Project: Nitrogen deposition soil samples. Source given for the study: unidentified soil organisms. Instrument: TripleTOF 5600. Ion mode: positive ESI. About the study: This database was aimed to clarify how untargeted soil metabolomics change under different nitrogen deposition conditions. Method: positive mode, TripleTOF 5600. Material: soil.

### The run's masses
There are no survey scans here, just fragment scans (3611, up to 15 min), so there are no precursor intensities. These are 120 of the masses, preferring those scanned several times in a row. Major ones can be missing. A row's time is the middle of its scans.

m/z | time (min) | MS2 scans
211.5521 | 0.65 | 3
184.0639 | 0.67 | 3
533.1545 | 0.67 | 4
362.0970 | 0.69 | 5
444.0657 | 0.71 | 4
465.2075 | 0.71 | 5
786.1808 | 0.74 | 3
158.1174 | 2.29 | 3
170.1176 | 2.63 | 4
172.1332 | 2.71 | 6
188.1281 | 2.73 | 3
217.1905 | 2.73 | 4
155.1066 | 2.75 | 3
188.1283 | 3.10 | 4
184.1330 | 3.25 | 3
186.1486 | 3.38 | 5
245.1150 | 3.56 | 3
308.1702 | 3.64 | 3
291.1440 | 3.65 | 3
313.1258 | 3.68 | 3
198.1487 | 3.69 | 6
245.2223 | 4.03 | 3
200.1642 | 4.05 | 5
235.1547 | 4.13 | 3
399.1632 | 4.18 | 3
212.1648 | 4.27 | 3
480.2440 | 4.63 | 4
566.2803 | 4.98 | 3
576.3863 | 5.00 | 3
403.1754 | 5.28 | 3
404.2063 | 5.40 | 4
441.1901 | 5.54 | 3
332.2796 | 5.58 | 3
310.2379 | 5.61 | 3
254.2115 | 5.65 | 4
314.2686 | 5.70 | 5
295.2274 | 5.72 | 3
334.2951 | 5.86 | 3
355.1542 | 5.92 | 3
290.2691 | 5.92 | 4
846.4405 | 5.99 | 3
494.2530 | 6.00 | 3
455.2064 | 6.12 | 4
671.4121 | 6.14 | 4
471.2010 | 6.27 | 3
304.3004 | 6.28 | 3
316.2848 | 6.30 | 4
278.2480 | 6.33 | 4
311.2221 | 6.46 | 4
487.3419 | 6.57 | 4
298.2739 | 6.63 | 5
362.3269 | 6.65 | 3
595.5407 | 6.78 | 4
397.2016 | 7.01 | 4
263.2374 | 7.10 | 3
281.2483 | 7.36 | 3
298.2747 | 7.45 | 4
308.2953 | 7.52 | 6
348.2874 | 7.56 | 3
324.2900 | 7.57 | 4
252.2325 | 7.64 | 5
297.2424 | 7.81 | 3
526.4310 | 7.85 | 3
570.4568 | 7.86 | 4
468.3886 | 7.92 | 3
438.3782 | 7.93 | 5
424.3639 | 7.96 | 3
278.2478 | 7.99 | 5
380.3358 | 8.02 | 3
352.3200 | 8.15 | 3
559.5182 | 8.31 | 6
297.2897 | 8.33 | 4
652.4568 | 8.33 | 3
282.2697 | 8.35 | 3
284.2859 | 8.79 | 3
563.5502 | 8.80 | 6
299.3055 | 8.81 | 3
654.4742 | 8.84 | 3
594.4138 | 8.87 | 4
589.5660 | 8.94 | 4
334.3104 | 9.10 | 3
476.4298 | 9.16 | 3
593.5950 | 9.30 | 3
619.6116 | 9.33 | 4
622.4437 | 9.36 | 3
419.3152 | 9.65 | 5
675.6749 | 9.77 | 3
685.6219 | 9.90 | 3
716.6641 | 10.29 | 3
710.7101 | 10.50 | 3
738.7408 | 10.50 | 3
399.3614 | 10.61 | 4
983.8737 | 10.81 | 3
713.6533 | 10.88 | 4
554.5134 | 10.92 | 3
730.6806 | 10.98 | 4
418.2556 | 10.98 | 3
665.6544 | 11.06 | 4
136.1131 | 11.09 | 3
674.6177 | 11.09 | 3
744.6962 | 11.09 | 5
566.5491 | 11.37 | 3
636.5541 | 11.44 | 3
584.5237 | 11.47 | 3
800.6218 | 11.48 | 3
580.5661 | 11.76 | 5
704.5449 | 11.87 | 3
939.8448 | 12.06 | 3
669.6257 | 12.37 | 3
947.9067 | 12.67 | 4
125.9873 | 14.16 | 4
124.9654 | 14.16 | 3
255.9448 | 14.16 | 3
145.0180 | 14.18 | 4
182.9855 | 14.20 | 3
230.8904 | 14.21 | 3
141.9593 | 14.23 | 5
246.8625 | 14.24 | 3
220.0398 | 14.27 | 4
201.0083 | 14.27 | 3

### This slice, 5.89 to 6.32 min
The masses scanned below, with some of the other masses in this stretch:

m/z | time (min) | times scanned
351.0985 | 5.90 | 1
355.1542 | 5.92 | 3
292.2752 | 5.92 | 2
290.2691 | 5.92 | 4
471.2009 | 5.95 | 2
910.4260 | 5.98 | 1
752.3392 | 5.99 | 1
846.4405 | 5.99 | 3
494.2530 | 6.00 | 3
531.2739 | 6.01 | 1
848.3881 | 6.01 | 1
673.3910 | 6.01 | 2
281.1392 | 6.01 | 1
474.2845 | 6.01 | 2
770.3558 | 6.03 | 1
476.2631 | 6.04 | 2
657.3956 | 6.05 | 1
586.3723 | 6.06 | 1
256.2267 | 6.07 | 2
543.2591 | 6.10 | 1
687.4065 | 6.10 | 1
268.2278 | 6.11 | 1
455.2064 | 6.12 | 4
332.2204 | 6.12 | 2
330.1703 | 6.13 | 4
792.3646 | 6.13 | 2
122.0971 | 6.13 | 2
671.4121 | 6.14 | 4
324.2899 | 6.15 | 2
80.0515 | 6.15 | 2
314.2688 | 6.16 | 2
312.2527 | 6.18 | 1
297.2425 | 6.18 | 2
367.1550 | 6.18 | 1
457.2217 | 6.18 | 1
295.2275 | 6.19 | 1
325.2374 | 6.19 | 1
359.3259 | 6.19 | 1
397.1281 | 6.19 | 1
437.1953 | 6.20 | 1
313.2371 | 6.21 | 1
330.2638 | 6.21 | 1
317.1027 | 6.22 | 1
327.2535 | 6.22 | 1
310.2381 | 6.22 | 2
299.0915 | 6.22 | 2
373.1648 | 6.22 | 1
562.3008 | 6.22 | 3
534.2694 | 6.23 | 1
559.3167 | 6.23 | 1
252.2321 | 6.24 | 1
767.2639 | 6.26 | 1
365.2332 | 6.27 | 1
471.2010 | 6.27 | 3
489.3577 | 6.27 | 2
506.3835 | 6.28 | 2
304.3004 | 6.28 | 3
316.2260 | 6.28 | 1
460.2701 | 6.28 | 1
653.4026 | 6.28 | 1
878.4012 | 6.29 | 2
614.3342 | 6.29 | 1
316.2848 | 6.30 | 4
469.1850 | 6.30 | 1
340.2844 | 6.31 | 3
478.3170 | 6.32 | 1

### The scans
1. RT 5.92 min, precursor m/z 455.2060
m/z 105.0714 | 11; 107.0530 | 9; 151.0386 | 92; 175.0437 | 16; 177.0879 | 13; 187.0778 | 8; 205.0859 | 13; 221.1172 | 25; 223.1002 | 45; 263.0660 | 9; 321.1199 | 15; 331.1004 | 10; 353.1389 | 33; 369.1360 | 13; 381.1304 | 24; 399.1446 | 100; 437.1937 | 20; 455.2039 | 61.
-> Mass differences fit H2O to 437.1937, C4H8 to 399.1446. Assigned ions: 437.1937 C24H30NaO6+, 399.1446 C20H24NaO7+, 381.1304 C20H22NaO6+, 177.0879 C9H14NaO2+, 151.0386 C8H7O3+, 105.0714 C8H9+. Tentative composition C24H32NaO7+.

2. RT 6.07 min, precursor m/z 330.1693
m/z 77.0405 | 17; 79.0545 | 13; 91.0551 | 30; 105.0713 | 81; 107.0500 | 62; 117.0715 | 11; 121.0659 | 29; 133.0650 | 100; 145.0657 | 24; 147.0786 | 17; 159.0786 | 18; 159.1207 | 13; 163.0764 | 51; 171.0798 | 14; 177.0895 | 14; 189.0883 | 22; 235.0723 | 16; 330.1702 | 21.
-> [M+NH4]+ of C19H20O4; a weak lead is c1cc(OCC2CO2)ccc1Cc1ccc(OCC2CO2)cc1 or something close to it.
Structure candidates for C19H20O4 [M+NH4]+, most likely first:
- c1cc(OCC2CO2)ccc1Cc1ccc(OCC2CO2)cc1 0.30
- c1ccc(OCC2CO2)c(Cc2ccccc2OCC2CO2)c1 0.12
- c1ccc(OCC2CO2)c(Cc2ccc(OCC3CO3)cc2)c1 0.07
- not listed 0.51

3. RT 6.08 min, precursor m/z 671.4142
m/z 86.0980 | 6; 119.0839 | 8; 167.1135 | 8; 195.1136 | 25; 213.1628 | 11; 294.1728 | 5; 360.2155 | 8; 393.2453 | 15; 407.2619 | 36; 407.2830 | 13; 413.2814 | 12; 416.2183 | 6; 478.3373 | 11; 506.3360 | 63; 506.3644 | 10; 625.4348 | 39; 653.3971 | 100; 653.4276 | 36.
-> Ion C35H55N6O7+, likely [M+H]+ of C35H54N6O7; structure open. A better scan would help confirm this.

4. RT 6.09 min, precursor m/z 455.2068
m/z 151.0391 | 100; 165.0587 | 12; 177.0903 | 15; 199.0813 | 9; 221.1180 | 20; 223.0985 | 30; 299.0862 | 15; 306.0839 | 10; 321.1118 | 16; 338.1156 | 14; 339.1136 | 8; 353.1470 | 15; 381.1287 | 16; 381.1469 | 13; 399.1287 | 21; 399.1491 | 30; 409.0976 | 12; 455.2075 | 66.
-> Ion C26H31O7+, likely [M+H]+ of C26H30O7; structure open. A better scan would help confirm this.

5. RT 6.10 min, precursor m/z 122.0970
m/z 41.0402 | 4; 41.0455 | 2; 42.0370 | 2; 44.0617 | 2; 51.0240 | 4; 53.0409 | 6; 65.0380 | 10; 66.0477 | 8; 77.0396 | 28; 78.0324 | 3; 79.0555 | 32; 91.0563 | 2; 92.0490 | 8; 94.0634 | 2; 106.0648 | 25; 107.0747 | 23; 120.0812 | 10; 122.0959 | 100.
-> Ion C8H12N+, likely [M+H]+ of C8H11N; structure open.
Structure candidates for C8H11N [M+H]+, most likely first:
- 2,4,6-Trimethylpyridine, Cc1cc(C)nc(C)c1 0.28
- 2,3,6-trimethylpyridine, Cc1ccc(C)c(C)n1 0.06
- 2,3,5-Trimethylpyridine, Cc1cnc(C)c(C)c1 0.04
- not listed 0.62

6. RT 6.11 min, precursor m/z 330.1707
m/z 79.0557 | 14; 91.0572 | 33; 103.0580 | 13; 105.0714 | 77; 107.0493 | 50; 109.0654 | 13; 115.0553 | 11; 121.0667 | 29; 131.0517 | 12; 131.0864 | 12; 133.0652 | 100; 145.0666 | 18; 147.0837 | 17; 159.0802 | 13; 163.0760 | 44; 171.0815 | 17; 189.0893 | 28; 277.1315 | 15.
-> Formula C19H20O4, ion [M+NH4]+. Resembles 2,2`-{Methylenebis[(4,1-phenylene)oxymethylene]}bis(oxirane) (c1cc(OCC2CO2)ccc1Cc1ccc(OCC2CO2)cc1) but not peak for peak; possibly an isomer.

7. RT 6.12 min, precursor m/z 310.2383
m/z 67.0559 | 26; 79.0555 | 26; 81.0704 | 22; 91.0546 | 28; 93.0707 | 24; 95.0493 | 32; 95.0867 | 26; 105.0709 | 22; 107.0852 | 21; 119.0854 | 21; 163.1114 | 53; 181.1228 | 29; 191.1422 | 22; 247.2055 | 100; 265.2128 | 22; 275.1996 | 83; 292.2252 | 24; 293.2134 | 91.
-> Assigned ions: 293.2134 C18H29O3+, 275.1996 C18H27O2+, 247.2055 C17H27O+, 163.1114 C11H15O+. The ion is C18H32NO3+.

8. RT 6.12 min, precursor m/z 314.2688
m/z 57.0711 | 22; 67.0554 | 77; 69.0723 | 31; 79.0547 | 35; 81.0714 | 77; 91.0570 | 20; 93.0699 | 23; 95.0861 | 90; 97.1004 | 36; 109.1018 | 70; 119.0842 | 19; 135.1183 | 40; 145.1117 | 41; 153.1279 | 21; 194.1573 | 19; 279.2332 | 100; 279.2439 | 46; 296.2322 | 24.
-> The ion is C18H36NO3+.

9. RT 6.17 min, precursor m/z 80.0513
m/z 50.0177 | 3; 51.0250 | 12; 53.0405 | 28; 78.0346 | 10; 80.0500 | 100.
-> Mass differences fit HCN to 53.0405. The ion is C5H6N+.

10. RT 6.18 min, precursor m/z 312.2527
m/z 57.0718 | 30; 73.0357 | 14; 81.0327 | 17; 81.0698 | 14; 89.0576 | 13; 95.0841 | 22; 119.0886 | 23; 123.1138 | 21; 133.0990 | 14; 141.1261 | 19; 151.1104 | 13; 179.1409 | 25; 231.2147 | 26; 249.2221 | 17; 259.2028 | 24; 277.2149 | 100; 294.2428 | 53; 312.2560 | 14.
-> The ion is C18H34NO3+.

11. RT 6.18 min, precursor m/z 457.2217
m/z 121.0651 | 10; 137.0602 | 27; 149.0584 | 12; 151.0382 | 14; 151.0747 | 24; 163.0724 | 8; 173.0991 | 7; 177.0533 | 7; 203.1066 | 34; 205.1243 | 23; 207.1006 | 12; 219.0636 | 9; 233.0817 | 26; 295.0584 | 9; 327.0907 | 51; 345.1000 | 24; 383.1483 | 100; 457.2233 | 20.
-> Tentative formulas, best first: C25H30N4NaO3+, score 0.08.

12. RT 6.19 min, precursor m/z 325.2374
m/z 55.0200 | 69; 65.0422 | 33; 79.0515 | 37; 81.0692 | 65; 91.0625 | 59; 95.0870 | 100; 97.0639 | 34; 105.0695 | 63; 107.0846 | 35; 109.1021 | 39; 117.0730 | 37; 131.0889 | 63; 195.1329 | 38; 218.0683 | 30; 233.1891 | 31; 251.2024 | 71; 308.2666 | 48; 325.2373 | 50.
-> Ion C19H33O4+, likely [M+H]+ of C19H32O4; structure open.

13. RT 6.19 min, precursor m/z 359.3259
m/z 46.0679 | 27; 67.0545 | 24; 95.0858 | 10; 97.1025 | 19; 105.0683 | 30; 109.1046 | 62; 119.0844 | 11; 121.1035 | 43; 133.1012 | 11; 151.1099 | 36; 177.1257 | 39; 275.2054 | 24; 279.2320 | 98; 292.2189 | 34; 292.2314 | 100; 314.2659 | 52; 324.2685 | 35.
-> Fragments with one fitting formula: 97.1025 C7H13+, 95.0858 C7H11+, 67.0545 C5H7+.

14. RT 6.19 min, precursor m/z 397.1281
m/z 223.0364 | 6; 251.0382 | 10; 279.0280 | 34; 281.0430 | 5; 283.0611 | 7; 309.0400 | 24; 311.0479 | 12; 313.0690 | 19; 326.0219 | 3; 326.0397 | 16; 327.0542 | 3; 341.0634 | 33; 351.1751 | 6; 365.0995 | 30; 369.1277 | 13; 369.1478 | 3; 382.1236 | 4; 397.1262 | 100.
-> Mass differences fit C4H8 to 341.0634. Ion C22H21O7+, likely [M+H]+ of C22H20O7; structure open.

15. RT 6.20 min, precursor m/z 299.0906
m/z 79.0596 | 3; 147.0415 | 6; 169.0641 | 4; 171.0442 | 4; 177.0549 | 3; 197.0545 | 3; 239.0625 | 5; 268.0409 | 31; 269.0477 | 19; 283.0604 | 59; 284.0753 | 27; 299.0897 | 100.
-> Ion C17H15O5+, likely [M+H]+ of C17H14O5; structure open.

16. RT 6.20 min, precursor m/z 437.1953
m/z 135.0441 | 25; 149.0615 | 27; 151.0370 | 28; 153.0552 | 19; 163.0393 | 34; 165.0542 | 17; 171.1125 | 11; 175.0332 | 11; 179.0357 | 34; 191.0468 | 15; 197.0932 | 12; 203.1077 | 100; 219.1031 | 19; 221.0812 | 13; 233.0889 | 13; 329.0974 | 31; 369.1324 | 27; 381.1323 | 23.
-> Elutes with scan 4, and the two masses fit one molecule, C26H30O7, as [M+H]+ there and [M+H-H2O]+ here. Without that clue: Mass differences fit C4H8 to 381.1323, C5H8 to 369.1324.

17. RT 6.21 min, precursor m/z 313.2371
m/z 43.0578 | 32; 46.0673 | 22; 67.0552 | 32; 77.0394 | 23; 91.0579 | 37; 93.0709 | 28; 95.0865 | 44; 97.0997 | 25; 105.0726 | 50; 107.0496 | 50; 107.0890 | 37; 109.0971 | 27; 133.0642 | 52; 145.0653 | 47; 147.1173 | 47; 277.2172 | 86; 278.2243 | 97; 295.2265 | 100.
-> Mass differences fit H2O to 295.2265, 2 H2O to 277.2172. Ion C18H33O4+, likely [M+H]+ of C18H32O4; structure open.

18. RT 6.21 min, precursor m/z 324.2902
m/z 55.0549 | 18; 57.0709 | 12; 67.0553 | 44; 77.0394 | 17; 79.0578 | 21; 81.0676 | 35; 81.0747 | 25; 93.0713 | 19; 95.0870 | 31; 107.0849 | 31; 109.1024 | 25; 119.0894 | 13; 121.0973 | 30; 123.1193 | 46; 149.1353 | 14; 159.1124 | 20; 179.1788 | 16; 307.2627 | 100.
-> The ion is C20H38NO2+.

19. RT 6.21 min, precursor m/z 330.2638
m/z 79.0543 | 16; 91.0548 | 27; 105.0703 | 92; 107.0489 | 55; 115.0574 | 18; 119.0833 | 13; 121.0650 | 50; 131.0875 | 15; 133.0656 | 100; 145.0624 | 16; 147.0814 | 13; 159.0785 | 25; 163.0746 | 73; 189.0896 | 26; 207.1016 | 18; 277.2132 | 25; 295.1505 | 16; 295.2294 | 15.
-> Appears at about the same time as scan 17, and the two masses fit one molecule, C18H32O4, as [M+H]+ there and [M+NH4]+ here. The ion is then C18H36NO4+.

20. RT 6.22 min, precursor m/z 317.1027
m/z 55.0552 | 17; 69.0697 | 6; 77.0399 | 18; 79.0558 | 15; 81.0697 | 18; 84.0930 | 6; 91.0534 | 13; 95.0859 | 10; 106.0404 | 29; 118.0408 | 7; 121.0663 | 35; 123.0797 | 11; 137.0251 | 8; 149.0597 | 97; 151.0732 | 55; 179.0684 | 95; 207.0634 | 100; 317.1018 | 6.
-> Assigned product ions: 149.0597 C9H9O2+, 121.0663 C8H9O+, 81.0697 C6H9+, 77.0399 C6H5+. Ion C17H17O6+, likely [M+H]+ of C17H16O6; structure open.

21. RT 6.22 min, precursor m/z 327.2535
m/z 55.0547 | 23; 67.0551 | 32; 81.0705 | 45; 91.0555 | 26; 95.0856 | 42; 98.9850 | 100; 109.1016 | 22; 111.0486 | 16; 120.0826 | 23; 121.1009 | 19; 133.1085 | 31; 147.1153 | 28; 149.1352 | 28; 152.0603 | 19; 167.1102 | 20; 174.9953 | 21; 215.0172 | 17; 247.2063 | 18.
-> Fragments with one fitting formula: 109.1016 C8H13+, 81.0705 C6H9+, 67.0551 C5H7+, 55.0547 C4H7+.

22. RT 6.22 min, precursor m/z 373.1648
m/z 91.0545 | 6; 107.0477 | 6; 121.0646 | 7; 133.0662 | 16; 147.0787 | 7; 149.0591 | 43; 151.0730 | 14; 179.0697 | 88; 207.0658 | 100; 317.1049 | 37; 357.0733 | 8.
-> Mass differences fit C4H8 to 317.1049. Peaks explained: 207.0658 C11H11O4+, 179.0697 C10H11O3+, 149.0591 C9H9O2+. Ion C21H25O6+, likely [M+H]+ of C21H24O6; structure open.
Structure candidates for C21H24O6 [M+H]+, most likely first:
- Licoriphenone, COc1cc(O)c(CC(=O)c2ccc(O)cc2O)c(OC)c1CC=C(C)C 0.16
- not listed 0.84

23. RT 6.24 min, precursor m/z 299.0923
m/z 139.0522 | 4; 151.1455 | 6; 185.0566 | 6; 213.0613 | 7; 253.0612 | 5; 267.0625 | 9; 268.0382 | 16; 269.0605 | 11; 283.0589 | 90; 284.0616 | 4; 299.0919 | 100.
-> Ion C17H15O5+, likely [M+H]+ of C17H14O5; structure open.

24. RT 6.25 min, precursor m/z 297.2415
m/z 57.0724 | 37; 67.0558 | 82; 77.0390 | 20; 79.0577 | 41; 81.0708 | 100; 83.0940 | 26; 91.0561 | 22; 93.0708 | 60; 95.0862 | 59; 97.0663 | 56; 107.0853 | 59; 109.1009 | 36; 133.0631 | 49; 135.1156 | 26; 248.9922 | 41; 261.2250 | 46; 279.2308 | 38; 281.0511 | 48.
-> The ion is C18H33O3+.

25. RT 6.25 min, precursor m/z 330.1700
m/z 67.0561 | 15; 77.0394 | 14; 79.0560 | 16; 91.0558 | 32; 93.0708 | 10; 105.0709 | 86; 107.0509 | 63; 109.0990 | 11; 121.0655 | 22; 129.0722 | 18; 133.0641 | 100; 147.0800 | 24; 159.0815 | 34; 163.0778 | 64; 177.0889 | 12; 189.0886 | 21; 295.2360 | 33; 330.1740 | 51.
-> [M+NH4]+ of C19H20O4; a weak lead is c1cc(OCC2CO2)ccc1Cc1ccc(OCC2CO2)cc1 or something close to it.
Structure candidates for C19H20O4 [M+NH4]+, most likely first:
- c1cc(OCC2CO2)ccc1Cc1ccc(OCC2CO2)cc1 0.29
- c1ccc(OCC2CO2)c(Cc2ccccc2OCC2CO2)c1 0.12
- c1ccc(OCC2CO2)c(Cc2ccc(OCC3CO3)cc2)c1 0.07
- not listed 0.52

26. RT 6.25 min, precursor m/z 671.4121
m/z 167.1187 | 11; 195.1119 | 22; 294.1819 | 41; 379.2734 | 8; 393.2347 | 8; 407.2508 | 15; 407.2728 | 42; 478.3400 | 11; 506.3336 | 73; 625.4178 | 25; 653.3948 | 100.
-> Ion C35H55N6O7+, likely [M+H]+ of C35H54N6O7; structure open. A better scan would help confirm this.

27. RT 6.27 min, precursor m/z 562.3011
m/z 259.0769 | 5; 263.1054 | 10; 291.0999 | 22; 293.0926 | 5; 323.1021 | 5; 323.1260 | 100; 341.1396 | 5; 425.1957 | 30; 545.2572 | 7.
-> Tentative composition C30H44NO9+. Some main peaks are unassigned, so the spectrum may be mixed.

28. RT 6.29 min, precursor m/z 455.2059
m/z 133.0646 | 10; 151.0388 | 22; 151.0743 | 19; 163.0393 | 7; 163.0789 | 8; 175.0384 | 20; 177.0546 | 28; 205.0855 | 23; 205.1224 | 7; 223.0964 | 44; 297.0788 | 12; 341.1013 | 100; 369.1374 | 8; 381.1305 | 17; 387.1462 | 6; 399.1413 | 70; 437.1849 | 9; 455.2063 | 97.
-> Mass differences fit C4H8 to 399.1413. Fragments: 399.1413 C22H23O7+, 341.1013 C19H17O6+, 223.0964 C12H15O4+, 205.0855 C12H13O3+, 177.0546 C10H9O3+, 151.0388 C8H7O3+. Ion C26H31O7+, likely [M+H]+ of C26H30O7; structure open.

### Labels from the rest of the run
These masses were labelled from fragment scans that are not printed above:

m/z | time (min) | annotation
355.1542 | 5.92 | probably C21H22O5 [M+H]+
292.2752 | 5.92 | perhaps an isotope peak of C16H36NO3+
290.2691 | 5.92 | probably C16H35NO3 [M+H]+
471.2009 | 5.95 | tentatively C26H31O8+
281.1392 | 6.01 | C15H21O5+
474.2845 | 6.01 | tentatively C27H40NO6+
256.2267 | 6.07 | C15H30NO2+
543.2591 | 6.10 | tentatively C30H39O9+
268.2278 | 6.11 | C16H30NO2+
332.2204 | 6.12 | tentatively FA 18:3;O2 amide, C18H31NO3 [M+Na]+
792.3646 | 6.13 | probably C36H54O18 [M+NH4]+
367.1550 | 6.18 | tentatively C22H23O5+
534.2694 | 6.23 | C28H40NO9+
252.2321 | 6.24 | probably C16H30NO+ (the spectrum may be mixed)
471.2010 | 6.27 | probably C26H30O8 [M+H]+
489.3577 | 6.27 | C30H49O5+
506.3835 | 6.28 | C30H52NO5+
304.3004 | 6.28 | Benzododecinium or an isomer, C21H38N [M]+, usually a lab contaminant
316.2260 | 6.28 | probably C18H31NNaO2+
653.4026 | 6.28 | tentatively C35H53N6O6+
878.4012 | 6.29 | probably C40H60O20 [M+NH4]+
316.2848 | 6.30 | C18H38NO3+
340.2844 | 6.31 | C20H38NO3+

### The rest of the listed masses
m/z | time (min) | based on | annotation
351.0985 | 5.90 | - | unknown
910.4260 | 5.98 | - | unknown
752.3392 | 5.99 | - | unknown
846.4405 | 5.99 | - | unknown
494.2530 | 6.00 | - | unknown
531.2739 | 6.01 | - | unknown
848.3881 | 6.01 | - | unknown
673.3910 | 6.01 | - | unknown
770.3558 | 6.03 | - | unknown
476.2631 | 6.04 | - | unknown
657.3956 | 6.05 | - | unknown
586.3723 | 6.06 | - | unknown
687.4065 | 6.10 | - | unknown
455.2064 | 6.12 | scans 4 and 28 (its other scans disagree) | probably C26H30O7 [M+H]+
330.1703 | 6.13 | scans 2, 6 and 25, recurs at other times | tentatively c1cc(OCC2CO2)ccc1Cc1ccc(OCC2CO2)cc1 or an isomer, C19H20O4 [M+NH4]+, usually a lab contaminant (perhaps background, or a peak's tail)
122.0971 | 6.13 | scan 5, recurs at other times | probably C8H11N [M+H]+ (perhaps background, or a peak's tail)
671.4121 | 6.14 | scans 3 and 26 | probably C35H54N6O7 [M+H]+
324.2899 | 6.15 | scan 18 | C20H38NO2+
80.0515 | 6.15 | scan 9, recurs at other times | probably C5H6N+ (perhaps background, or a peak's tail)
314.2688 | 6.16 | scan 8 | C18H36NO3+
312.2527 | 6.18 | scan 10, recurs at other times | C18H34NO3+ (perhaps background, or a peak's tail)
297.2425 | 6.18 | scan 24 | C18H33O3+
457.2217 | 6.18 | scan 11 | unknown
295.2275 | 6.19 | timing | probably [M+H-H2O]+ of the molecule that gives 313.2371 (C18H32O4)
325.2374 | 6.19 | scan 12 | probably C19H32O4 [M+H]+
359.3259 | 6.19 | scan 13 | unknown
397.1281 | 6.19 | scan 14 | probably C22H20O7 [M+H]+
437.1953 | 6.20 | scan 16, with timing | probably [M+H-H2O]+ of the molecule that gives 455.2064 (C26H30O7)
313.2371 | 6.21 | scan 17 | probably C18H32O4 [M+H]+
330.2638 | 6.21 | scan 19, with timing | probably [M+NH4]+ of the molecule that gives 313.2371 (C18H32O4)
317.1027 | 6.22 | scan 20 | probably C17H16O6 [M+H]+
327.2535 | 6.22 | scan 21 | unknown
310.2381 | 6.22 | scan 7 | C18H32NO3+
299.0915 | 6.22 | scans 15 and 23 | probably C17H14O5 [M+H]+
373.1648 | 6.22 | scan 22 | probably C21H24O6 [M+H]+
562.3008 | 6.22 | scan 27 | tentatively C30H44NO9+ (the spectrum may be mixed)
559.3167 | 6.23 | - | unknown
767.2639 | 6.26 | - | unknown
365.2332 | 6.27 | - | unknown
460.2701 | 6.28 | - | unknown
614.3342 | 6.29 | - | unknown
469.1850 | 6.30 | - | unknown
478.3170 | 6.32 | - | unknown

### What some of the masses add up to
- At 6.12 min, 2 masses probably come from one molecule, C26H30O7: 455.2064 [M+H]+ and 437.1953 [M+H-H2O]+.
- At 6.21 min, 3 masses probably come from one molecule, C18H32O4: 313.2371 [M+H]+, 330.2638 [M+NH4]+ and 295.2275 [M+H-H2O]+.